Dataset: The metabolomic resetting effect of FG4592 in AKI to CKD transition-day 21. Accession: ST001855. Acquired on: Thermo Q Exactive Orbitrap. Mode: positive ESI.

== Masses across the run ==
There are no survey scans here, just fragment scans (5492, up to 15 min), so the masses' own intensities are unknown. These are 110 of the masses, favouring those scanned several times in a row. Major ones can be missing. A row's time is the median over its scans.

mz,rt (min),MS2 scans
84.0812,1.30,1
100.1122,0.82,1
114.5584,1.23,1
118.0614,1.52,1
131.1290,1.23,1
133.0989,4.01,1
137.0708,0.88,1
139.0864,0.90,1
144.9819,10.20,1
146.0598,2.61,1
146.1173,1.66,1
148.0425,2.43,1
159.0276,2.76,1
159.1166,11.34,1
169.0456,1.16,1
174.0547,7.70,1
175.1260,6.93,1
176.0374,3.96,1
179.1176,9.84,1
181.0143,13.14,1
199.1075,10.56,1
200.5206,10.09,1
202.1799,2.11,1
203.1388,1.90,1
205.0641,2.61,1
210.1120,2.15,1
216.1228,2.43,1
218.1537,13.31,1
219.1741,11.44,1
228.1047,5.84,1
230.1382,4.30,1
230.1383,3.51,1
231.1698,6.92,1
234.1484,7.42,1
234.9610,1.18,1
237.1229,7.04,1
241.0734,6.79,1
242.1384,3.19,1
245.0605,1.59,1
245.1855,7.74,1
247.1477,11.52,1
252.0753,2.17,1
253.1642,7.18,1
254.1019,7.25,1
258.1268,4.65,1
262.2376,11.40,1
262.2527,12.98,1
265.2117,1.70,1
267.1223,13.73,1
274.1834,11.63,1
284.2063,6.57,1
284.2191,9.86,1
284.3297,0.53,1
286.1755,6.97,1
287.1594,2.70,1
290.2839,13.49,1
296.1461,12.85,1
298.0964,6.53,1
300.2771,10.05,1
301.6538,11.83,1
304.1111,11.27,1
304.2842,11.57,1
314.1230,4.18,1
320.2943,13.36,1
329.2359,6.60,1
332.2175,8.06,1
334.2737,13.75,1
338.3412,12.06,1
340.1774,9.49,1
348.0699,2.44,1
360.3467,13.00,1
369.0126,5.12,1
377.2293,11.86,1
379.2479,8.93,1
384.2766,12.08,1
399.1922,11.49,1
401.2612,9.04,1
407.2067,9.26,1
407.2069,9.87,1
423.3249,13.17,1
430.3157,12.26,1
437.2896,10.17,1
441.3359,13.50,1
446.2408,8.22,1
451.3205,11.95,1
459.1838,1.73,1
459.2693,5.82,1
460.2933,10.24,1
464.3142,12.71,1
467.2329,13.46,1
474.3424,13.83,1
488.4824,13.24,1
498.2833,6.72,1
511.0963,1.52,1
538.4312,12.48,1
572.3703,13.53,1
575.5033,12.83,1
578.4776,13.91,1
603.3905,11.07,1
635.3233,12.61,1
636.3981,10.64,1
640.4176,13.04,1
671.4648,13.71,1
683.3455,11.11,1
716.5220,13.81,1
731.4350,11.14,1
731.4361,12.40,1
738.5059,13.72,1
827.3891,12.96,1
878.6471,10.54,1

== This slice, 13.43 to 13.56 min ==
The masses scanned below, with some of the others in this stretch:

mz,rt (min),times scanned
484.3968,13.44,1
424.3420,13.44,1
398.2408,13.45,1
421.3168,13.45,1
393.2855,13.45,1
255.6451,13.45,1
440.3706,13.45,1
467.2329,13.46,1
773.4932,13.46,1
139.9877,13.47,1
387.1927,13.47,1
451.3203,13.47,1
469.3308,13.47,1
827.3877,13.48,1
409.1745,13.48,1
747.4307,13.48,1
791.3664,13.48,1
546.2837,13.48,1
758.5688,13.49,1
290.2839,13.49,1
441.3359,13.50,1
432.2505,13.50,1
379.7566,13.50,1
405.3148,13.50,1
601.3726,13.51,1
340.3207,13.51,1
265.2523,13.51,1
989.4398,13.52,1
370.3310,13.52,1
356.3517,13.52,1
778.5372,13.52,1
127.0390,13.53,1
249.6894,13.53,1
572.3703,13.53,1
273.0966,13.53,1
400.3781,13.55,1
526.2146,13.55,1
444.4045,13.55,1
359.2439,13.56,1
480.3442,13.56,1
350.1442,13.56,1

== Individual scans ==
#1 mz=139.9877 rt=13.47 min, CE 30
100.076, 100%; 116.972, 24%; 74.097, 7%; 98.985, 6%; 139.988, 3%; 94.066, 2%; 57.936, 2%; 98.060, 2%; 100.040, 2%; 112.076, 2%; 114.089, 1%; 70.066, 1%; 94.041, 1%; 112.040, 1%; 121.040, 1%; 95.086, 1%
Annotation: Unassigned.

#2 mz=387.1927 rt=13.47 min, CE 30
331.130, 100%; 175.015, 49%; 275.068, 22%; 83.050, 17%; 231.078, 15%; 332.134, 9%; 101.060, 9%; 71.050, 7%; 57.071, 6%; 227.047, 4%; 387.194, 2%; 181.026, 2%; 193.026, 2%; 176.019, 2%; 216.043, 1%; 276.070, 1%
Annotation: Best ion formula, uncertain: C21H27N2O5+. (p = 0.75).
Annotated peaks: 387.194: C21H27N2O5+ (precursor); 331.130: C17H19N2O5+; 275.068: C13H11N2O5+; 231.078: C12H11N2O3+; 101.060: C5H9O2+; 83.050: C5H7O+; 71.050: C4H7O+; 57.071: C4H9+

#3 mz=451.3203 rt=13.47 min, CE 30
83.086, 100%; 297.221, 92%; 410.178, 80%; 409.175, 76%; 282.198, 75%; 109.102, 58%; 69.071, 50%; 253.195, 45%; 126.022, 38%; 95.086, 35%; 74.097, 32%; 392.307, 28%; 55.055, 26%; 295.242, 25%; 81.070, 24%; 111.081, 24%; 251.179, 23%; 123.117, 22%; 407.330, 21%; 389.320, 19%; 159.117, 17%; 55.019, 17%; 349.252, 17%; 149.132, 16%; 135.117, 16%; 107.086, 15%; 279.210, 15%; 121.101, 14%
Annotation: Composition C30H43O3+; not identified further. (p = 0.97).
Annotated peaks: 392.307: C28H40O+•; 349.252: C25H33O+; 297.221: C21H29O+; 295.242: C22H31+; 282.198: C20H26O+•; 253.195: C19H25+; 251.179: C19H23+; 159.117: C12H15+; 149.132: C11H17+; 135.117: C10H15+; 123.117: C9H15+; 121.101: C9H13+; 111.081: C7H11O+; 109.102: C8H13+; 107.086: C8H11+; 95.086: C7H11+; 83.086: C6H11+; 81.070: C6H9+; 69.071: C5H9+; 55.055: C4H7+; 55.019: C3H3O+

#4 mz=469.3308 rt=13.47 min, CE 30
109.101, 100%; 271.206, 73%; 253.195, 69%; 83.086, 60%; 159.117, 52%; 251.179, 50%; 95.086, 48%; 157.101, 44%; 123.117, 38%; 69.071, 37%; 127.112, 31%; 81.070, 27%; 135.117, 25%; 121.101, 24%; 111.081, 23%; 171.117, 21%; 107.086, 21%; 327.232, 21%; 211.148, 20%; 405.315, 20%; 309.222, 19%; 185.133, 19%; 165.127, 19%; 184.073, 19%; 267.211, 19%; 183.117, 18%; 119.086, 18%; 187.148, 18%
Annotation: Composition C30H45O4+; not identified further. (p = 0.97).
Annotated peaks: 405.315: C29H41O+; 327.232: C22H31O2+; 309.222: C22H29O+; 271.206: C19H27O+; 267.211: C20H27+; 253.195: C19H25+; 251.179: C19H23+; 211.148: C16H19+; 187.148: C14H19+; 185.133: C14H17+; 183.117: C14H15+; 171.117: C13H15+; 165.127: C11H17O+; 159.117: C12H15+; 157.101: C12H13+; 135.117: C10H15+; 127.112: C8H15O+; 123.117: C9H15+; 121.101: C9H13+; 119.086: C9H11+; 111.081: C7H11O+; 109.101: C8H13+; 107.086: C8H11+; 95.086: C7H11+; 83.086: C6H11+; 81.070: C6H9+; 69.071: C5H9+

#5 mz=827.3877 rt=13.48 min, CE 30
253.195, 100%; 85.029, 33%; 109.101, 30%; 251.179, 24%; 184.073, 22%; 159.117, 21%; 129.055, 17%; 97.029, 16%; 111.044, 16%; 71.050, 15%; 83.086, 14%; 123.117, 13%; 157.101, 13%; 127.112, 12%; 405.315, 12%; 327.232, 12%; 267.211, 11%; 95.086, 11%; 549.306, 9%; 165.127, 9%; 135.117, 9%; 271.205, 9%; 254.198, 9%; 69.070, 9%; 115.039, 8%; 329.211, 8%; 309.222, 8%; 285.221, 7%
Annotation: Low-mass fragments fit 159.117 C12H15+, 157.101 C12H13+, 135.117 C10H15+, 129.055 C6H9O3+, 127.112 C8H15O+, 123.117 C9H15+, 115.039 C5H7O3+, 111.044 C6H7O2+, 109.101 C8H13+, 97.029 C5H5O2+, 95.086 C7H11+, 85.029 C4H5O2+, 83.086 C6H11+, 71.050 C4H7O+, 69.070 C5H9+.

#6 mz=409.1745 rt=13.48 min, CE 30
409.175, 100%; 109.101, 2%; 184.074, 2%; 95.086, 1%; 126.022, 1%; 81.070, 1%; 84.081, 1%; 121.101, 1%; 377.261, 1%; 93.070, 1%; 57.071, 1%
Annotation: Low-mass fragments fit 121.101 C9H13+, 109.101 C8H13+, 95.086 C7H11+, 93.070 C7H9+, 84.081 C5H10N+, 81.070 C6H9+.

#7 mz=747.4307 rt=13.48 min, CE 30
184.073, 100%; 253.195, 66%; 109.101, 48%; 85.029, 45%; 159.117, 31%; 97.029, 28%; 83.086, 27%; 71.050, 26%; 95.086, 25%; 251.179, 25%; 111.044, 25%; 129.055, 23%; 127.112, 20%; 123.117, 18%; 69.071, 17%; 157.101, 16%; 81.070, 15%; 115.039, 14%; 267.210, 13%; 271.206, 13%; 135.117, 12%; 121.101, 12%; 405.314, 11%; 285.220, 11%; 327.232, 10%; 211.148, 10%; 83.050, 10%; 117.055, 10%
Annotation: Candidate ion formulas, none certain: C41H63O12+ 0.81. Top candidate: [M+H]+ of C41H62O12. Under C41H63O12+: assigned product ions: 327.232 C22H31O2+, 271.206 C19H27O+, 267.210 C20H27+, 253.195 C19H25+, 251.179 C19H23+, 211.148 C16H19+, 159.117 C12H15+, 157.101 C12H13+, 135.117 C10H15+, 129.055 C6H9O3+, 127.112 C8H15O+, 123.117 C9H15+, 121.101 C9H13+, 117.055 C5H9O3+, 115.039 C5H7O3+, 111.044 C6H7O2+, 109.101 C8H13+, 97.029 C5H5O2+, 95.086 C7H11+, 85.029 C4H5O2+, 83.086 C6H11+, 83.050 C5H7O+, 81.070 C6H9+, 71.050 C4H7O+, 69.071 C5H9+.

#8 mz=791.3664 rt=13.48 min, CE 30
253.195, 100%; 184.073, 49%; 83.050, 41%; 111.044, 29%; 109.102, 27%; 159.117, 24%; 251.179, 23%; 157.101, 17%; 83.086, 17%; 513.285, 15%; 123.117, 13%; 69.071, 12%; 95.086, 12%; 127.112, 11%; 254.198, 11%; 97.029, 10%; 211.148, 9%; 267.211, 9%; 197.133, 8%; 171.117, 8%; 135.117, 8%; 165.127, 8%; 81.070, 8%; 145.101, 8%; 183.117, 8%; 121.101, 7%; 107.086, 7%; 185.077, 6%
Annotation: Low-mass fragments fit 171.117 C13H15+, 159.117 C12H15+, 157.101 C12H13+, 145.101 C11H13+, 135.117 C10H15+, 127.112 C8H15O+, 123.117 C9H15+, 121.101 C9H13+, 111.044 C6H7O2+, 109.102 C8H13+, 107.086 C8H11+, 97.029 C5H5O2+, 95.086 C7H11+, 83.086 C6H11+, 83.050 C5H7O+, 81.070 C6H9+, 69.071 C5H9+.

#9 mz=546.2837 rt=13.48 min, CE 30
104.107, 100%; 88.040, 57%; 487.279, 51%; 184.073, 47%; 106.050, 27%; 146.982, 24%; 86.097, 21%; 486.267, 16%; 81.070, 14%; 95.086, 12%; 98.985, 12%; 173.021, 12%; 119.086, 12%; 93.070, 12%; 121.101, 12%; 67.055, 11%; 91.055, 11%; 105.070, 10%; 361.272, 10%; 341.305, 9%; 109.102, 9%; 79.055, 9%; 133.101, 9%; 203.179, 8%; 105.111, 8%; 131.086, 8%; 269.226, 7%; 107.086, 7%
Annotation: A weak lead: LPS 20:4, C26H44NO9P, [M+H]+. (p = 0.60).
Annotated peaks: 203.179: C15H23+; 184.073: C5H15NO4P+; 173.021: C3H10O6P+; 133.101: C10H13+; 131.086: C10H11+; 121.101: C9H13+; 119.086: C9H11+; 109.102: C8H13+; 107.086: C8H11+; 106.050: C3H8NO3+; 105.070: C8H9+; 104.107: C5H14NO+; 98.985: H4O4P+; 95.086: C7H11+; 93.070: C7H9+; 91.055: C7H7+; 88.040: C3H6NO2+; 86.097: C5H12N+; 81.070: C6H9+; 79.055: C6H7+; 67.055: C5H7+

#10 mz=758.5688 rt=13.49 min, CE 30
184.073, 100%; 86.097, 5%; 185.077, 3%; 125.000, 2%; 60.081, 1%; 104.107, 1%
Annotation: [M+H]+ of PC 34:2, C42H80NO8P (rule-based lipid annotation). Only the total of carbons and double bonds is known.
Annotated peaks: 184.073: C5H15NO4P+; 86.097: C5H12N+

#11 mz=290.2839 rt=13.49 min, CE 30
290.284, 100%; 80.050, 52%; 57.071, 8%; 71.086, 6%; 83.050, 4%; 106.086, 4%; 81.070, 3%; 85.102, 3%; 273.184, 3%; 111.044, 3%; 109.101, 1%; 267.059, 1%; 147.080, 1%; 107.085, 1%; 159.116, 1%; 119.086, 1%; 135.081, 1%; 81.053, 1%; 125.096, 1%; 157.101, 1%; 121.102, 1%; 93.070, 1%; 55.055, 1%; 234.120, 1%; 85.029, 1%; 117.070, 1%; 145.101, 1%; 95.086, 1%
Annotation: [M]+ of C20H36N; a weak lead is 1-pentadecylpyridin-1-ium, CCCCCCCCCCCCCCC[n+]1ccccc1 or something close to it. (p = 0.54). Likely class: Pyridines and derivatives.
Annotated peaks: 290.284: C20H36N+ (precursor); 85.102: C6H13+; 81.070: C6H9+; 80.050: C5H6N+; 71.086: C5H11+; 57.071: C4H9+

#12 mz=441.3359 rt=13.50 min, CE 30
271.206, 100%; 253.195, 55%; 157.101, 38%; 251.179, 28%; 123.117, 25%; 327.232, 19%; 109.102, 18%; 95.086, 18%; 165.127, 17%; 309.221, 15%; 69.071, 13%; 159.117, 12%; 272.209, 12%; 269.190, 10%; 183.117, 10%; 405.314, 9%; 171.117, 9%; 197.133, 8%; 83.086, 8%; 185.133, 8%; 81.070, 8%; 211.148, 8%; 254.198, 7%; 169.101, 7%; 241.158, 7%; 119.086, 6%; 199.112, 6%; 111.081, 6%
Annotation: Composition C29H45O3+; not identified further. (p = 0.96). Likely class: Steroids and steroid derivatives.
Annotated peaks: 327.232: C22H31O2+; 309.221: C22H29O+; 271.206: C19H27O+; 269.190: C19H25O+; 253.195: C19H25+; 251.179: C19H23+; 211.148: C16H19+; 199.112: C14H15O+; 197.133: C15H17+; 185.133: C14H17+; 183.117: C14H15+; 171.117: C13H15+; 169.101: C13H13+; 165.127: C11H17O+; 159.117: C12H15+; 157.101: C12H13+; 123.117: C9H15+; 119.086: C9H11+; 111.081: C7H11O+; 109.102: C8H13+; 95.086: C7H11+; 83.086: C6H11+; 81.070: C6H9+; 69.071: C5H9+

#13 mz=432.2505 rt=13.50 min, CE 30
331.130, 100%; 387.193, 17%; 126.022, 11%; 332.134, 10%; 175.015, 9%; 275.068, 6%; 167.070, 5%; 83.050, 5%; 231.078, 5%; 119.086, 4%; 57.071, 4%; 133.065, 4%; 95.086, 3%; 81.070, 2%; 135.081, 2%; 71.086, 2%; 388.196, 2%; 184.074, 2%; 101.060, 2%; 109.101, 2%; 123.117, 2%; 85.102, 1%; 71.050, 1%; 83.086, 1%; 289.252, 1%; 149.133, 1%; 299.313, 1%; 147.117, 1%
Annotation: Precursor loses C2H7N to 387.193. Low-mass fragments fit 83.050 C5H7O+.

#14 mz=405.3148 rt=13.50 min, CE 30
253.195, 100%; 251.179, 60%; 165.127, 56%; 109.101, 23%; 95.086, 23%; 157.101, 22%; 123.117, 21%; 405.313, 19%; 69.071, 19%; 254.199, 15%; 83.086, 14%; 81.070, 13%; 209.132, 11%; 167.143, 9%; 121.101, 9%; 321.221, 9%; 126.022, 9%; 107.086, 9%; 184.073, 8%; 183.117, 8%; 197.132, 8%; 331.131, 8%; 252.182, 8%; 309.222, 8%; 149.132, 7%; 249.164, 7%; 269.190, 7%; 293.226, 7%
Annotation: Best ion formula, uncertain: C29H41O+. (p = 0.59).
Annotated peaks: 405.313: C29H41O+ (precursor); 321.221: C23H29O+; 309.222: C22H29O+; 269.190: C19H25O+; 253.195: C19H25+; 251.179: C19H23+; 249.164: C19H21+; 209.132: C16H17+; 197.132: C15H17+; 183.117: C14H15+; 167.143: C11H19O+; 165.127: C11H17O+; 157.101: C12H13+; 149.132: C11H17+; 123.117: C9H15+; 121.101: C9H13+; 109.101: C8H13+; 107.086: C8H11+; 95.086: C7H11+; 83.086: C6H11+; 81.070: C6H9+; 69.071: C5H9+

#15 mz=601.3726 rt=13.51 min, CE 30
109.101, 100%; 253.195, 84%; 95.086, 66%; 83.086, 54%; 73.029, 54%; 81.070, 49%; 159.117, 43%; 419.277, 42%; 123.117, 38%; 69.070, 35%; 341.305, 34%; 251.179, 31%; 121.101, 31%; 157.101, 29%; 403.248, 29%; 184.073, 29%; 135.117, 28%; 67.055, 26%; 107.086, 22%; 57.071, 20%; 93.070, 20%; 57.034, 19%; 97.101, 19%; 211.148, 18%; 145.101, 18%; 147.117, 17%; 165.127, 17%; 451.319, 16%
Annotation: Low-mass fragments fit 159.117 C12H15+, 157.101 C12H13+, 147.117 C11H15+, 145.101 C11H13+, 135.117 C10H15+, 123.117 C9H15+, 121.101 C9H13+, 109.101 C8H13+, 107.086 C8H11+, 97.101 C7H13+, 95.086 C7H11+, 93.070 C7H9+, 83.086 C6H11+, 81.070 C6H9+, 73.029 C3H5O2+, 69.070 C5H9+, 67.055 C5H7+, 57.034 C3H5O+.

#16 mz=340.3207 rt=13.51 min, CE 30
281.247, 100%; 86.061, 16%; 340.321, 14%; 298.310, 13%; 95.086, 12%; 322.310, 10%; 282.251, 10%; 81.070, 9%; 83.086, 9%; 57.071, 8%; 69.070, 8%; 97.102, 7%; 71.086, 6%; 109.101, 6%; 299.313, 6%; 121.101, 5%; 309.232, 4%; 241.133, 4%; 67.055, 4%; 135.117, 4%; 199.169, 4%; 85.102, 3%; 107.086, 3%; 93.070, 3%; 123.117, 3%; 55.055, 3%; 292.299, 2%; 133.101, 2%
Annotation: Likely the lipid FA 16:1 ester of choline (C21H42NO2, [M]+). (p = 0.74).
Annotated peaks: 340.321: C21H42NO2+ (precursor); 322.310: C21H40NO+; 298.310: C19H40NO+; 281.247: C18H33O2+; 135.117: C10H15+; 121.101: C9H13+; 109.101: C8H13+; 97.102: C7H13+; 95.086: C7H11+; 86.061: C4H8NO+; 83.086: C6H11+; 81.070: C6H9+; 71.086: C5H11+; 69.070: C5H9+; 67.055: C5H7+; 57.071: C4H9+

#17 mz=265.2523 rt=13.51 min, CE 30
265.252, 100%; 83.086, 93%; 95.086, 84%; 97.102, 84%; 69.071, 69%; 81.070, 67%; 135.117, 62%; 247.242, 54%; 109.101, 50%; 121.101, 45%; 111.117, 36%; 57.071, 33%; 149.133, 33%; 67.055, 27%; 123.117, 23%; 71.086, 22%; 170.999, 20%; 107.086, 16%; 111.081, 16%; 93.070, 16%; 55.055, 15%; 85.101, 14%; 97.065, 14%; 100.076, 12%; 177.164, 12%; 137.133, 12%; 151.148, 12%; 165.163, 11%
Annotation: Composition C18H33O+; not identified further. (p = 1.00). Likely class: Fatty Acyls.
Annotated peaks: 265.252: C18H33O+ (precursor); 247.242: C18H31+; 177.164: C13H21+; 165.163: C12H21+; 151.148: C11H19+; 149.133: C11H17+; 137.133: C10H17+; 135.117: C10H15+; 123.117: C9H15+; 121.101: C9H13+; 111.117: C8H15+; 111.081: C7H11O+; 109.101: C8H13+; 107.086: C8H11+; 97.102: C7H13+; 97.065: C6H9O+; 95.086: C7H11+; 93.070: C7H9+; 85.101: C6H13+; 83.086: C6H11+; 81.070: C6H9+; 71.086: C5H11+; 69.071: C5H9+; 67.055: C5H7+; 57.071: C4H9+; 55.055: C4H7+

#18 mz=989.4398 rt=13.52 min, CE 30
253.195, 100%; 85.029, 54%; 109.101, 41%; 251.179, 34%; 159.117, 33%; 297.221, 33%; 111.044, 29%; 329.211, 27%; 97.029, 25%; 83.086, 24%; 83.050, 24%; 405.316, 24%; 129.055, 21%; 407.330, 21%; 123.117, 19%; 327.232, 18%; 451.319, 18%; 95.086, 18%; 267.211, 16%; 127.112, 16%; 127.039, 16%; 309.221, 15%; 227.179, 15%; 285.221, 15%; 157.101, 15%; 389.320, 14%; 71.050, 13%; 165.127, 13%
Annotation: Best ion formula, uncertain: C47H73O20S+. (p = 0.54).
Annotated peaks: 405.316: C29H41O+; 389.320: C29H41+; 329.211: C21H29O3+; 327.232: C22H31O2+; 309.221: C22H29O+; 297.221: C21H29O+; 285.221: C20H29O+; 267.211: C20H27+; 253.195: C19H25+; 251.179: C19H23+; 227.179: C17H23+; 165.127: C11H17O+; 159.117: C12H15+; 157.101: C12H13+; 129.055: C6H9O3+; 127.112: C8H15O+; 127.039: C6H7O3+; 123.117: C9H15+; 111.044: C6H7O2+; 109.101: C8H13+; 97.029: C5H5O2+; 95.086: C7H11+; 85.029: C4H5O2+; 83.086: C6H11+; 83.050: C5H7O+; 71.050: C4H7O+

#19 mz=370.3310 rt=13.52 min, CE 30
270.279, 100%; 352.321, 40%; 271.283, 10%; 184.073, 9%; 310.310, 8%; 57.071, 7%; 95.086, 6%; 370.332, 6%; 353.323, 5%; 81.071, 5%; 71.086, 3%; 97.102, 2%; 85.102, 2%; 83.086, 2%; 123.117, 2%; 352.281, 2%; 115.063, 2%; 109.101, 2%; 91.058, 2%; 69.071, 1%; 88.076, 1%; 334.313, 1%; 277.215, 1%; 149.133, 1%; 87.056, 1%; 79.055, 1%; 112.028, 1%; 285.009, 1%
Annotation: Likely formula C22H43NO3 ([M+H]+, ion C22H44NO3+). (p = 0.89).
Annotated peaks: 370.332: C22H44NO3+ (precursor); 352.321: C22H42NO2+; 270.279: C17H36NO+; 95.086: C7H11+; 81.071: C6H9+; 57.071: C4H9+

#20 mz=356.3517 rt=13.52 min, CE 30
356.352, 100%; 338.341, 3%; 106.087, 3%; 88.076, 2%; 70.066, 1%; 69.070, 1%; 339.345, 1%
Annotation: Composition C22H46NO2+; not identified further. (p = 1.00).
Annotated peaks: 356.352: C22H46NO2+ (precursor); 338.341: C22H44NO+; 106.087: C4H12NO2+; 88.076: C4H10NO+; 70.066: C4H8N+; 69.070: C5H9+
Structure candidates, most likely first: 0.41 n-oleyldiethanolamine, CCCCCCCCC=CCCCCCCCCN(CCO)CCO as [M+H]+; 0.19 16-cyclohexylhexadecanoic acid, O=C(O)CCCCCCCCCCCCCCCC1CCCCC1 as [M+NH4]+; 0.40 something else

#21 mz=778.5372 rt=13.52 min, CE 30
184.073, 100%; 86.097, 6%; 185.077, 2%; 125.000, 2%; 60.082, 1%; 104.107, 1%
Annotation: [M+H]+ of PC 36:6, C44H76NO8P (rule-based lipid annotation). Only the total of carbons and double bonds is known.
Annotated peaks: 184.073: C5H15NO4P+; 86.097: C5H12N+

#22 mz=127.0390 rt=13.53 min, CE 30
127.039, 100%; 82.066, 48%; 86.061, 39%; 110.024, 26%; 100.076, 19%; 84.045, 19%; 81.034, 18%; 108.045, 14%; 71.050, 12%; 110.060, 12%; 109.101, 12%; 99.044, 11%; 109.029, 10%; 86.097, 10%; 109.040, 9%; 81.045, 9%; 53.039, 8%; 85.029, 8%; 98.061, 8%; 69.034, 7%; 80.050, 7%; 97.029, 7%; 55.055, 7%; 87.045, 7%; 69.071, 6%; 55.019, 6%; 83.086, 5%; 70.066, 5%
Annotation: Precursor loses CH2O2 to 81.034. Low-mass fragments fit 109.029 C6H5O2+, 99.044 C5H7O2+, 97.029 C5H5O2+, 87.045 C4H7O2+, 85.029 C4H5O2+, 81.045 C4H5N2+, 81.034 C5H5O+, 71.050 C4H7O+, 69.034 C4H5O+. The spectrum may be mixed.

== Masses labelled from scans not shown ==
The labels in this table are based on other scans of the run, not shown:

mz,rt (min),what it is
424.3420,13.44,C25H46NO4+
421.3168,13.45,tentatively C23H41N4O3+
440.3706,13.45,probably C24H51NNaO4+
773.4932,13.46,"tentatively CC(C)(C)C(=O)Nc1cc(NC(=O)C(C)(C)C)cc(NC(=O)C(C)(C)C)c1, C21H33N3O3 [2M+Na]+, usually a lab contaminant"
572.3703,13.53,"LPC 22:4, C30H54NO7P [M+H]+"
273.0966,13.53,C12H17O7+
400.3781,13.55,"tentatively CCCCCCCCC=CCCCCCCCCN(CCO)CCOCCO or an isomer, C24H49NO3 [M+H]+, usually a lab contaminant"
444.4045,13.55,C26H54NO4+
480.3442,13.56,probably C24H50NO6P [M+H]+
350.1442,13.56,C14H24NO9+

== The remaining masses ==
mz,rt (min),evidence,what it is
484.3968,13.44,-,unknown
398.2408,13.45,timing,"probably [M+Na]+ of the molecule that gives 773.4932 (C21H33N3O3), usually a lab contaminant"
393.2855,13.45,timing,"probably [M+NH4]+ of the molecule that gives 773.4932 (C21H33N3O3), usually a lab contaminant"
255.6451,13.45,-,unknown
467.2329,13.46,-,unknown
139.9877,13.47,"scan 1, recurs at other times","unknown (perhaps background, or a peak's tail)"
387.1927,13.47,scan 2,tentatively C21H27N2O5+
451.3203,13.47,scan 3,C30H43O3+
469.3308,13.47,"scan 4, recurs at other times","C30H45O4+ (perhaps background, or a peak's tail)"
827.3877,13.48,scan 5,unknown
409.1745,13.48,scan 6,unknown
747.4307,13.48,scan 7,unknown
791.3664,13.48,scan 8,unknown
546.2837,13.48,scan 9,"tentatively LPS 20:4, C26H44NO9P [M+H]+"
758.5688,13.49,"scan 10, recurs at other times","PC 34:2, C42H80NO8P [M+H]+ (perhaps background, or a peak's tail)"
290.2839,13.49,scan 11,"tentatively 1-pentadecylpyridin-1-ium or an isomer, C20H36N [M]+"
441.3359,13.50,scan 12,C29H45O3+
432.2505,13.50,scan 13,unknown
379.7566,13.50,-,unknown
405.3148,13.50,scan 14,tentatively C29H41O+
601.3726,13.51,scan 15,unknown
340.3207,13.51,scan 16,"likely FA 16:1 ester of choline, C21H42NO2 [M]+"
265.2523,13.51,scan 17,C18H33O+
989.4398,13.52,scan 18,tentatively C47H73O20S+
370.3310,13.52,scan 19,probably C22H43NO3 [M+H]+
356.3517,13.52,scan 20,C22H46NO2+
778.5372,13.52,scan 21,"PC 36:6, C44H76NO8P [M+H]+"
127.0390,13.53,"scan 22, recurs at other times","unknown (perhaps background, or a peak's tail)"
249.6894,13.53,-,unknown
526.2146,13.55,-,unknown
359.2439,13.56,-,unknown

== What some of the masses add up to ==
- At 13.46 min, 3 masses probably come from one molecule, tentatively CC(C)(C)C(=O)Nc1cc(NC(=O)C(C)(C)C)cc(NC(=O)C(C)(C)C)c1 (C21H33N3O3), usually a lab contaminant: 773.4932 [2M+Na]+, 398.2408 [M+Na]+ and 393.2855 [M+NH4]+.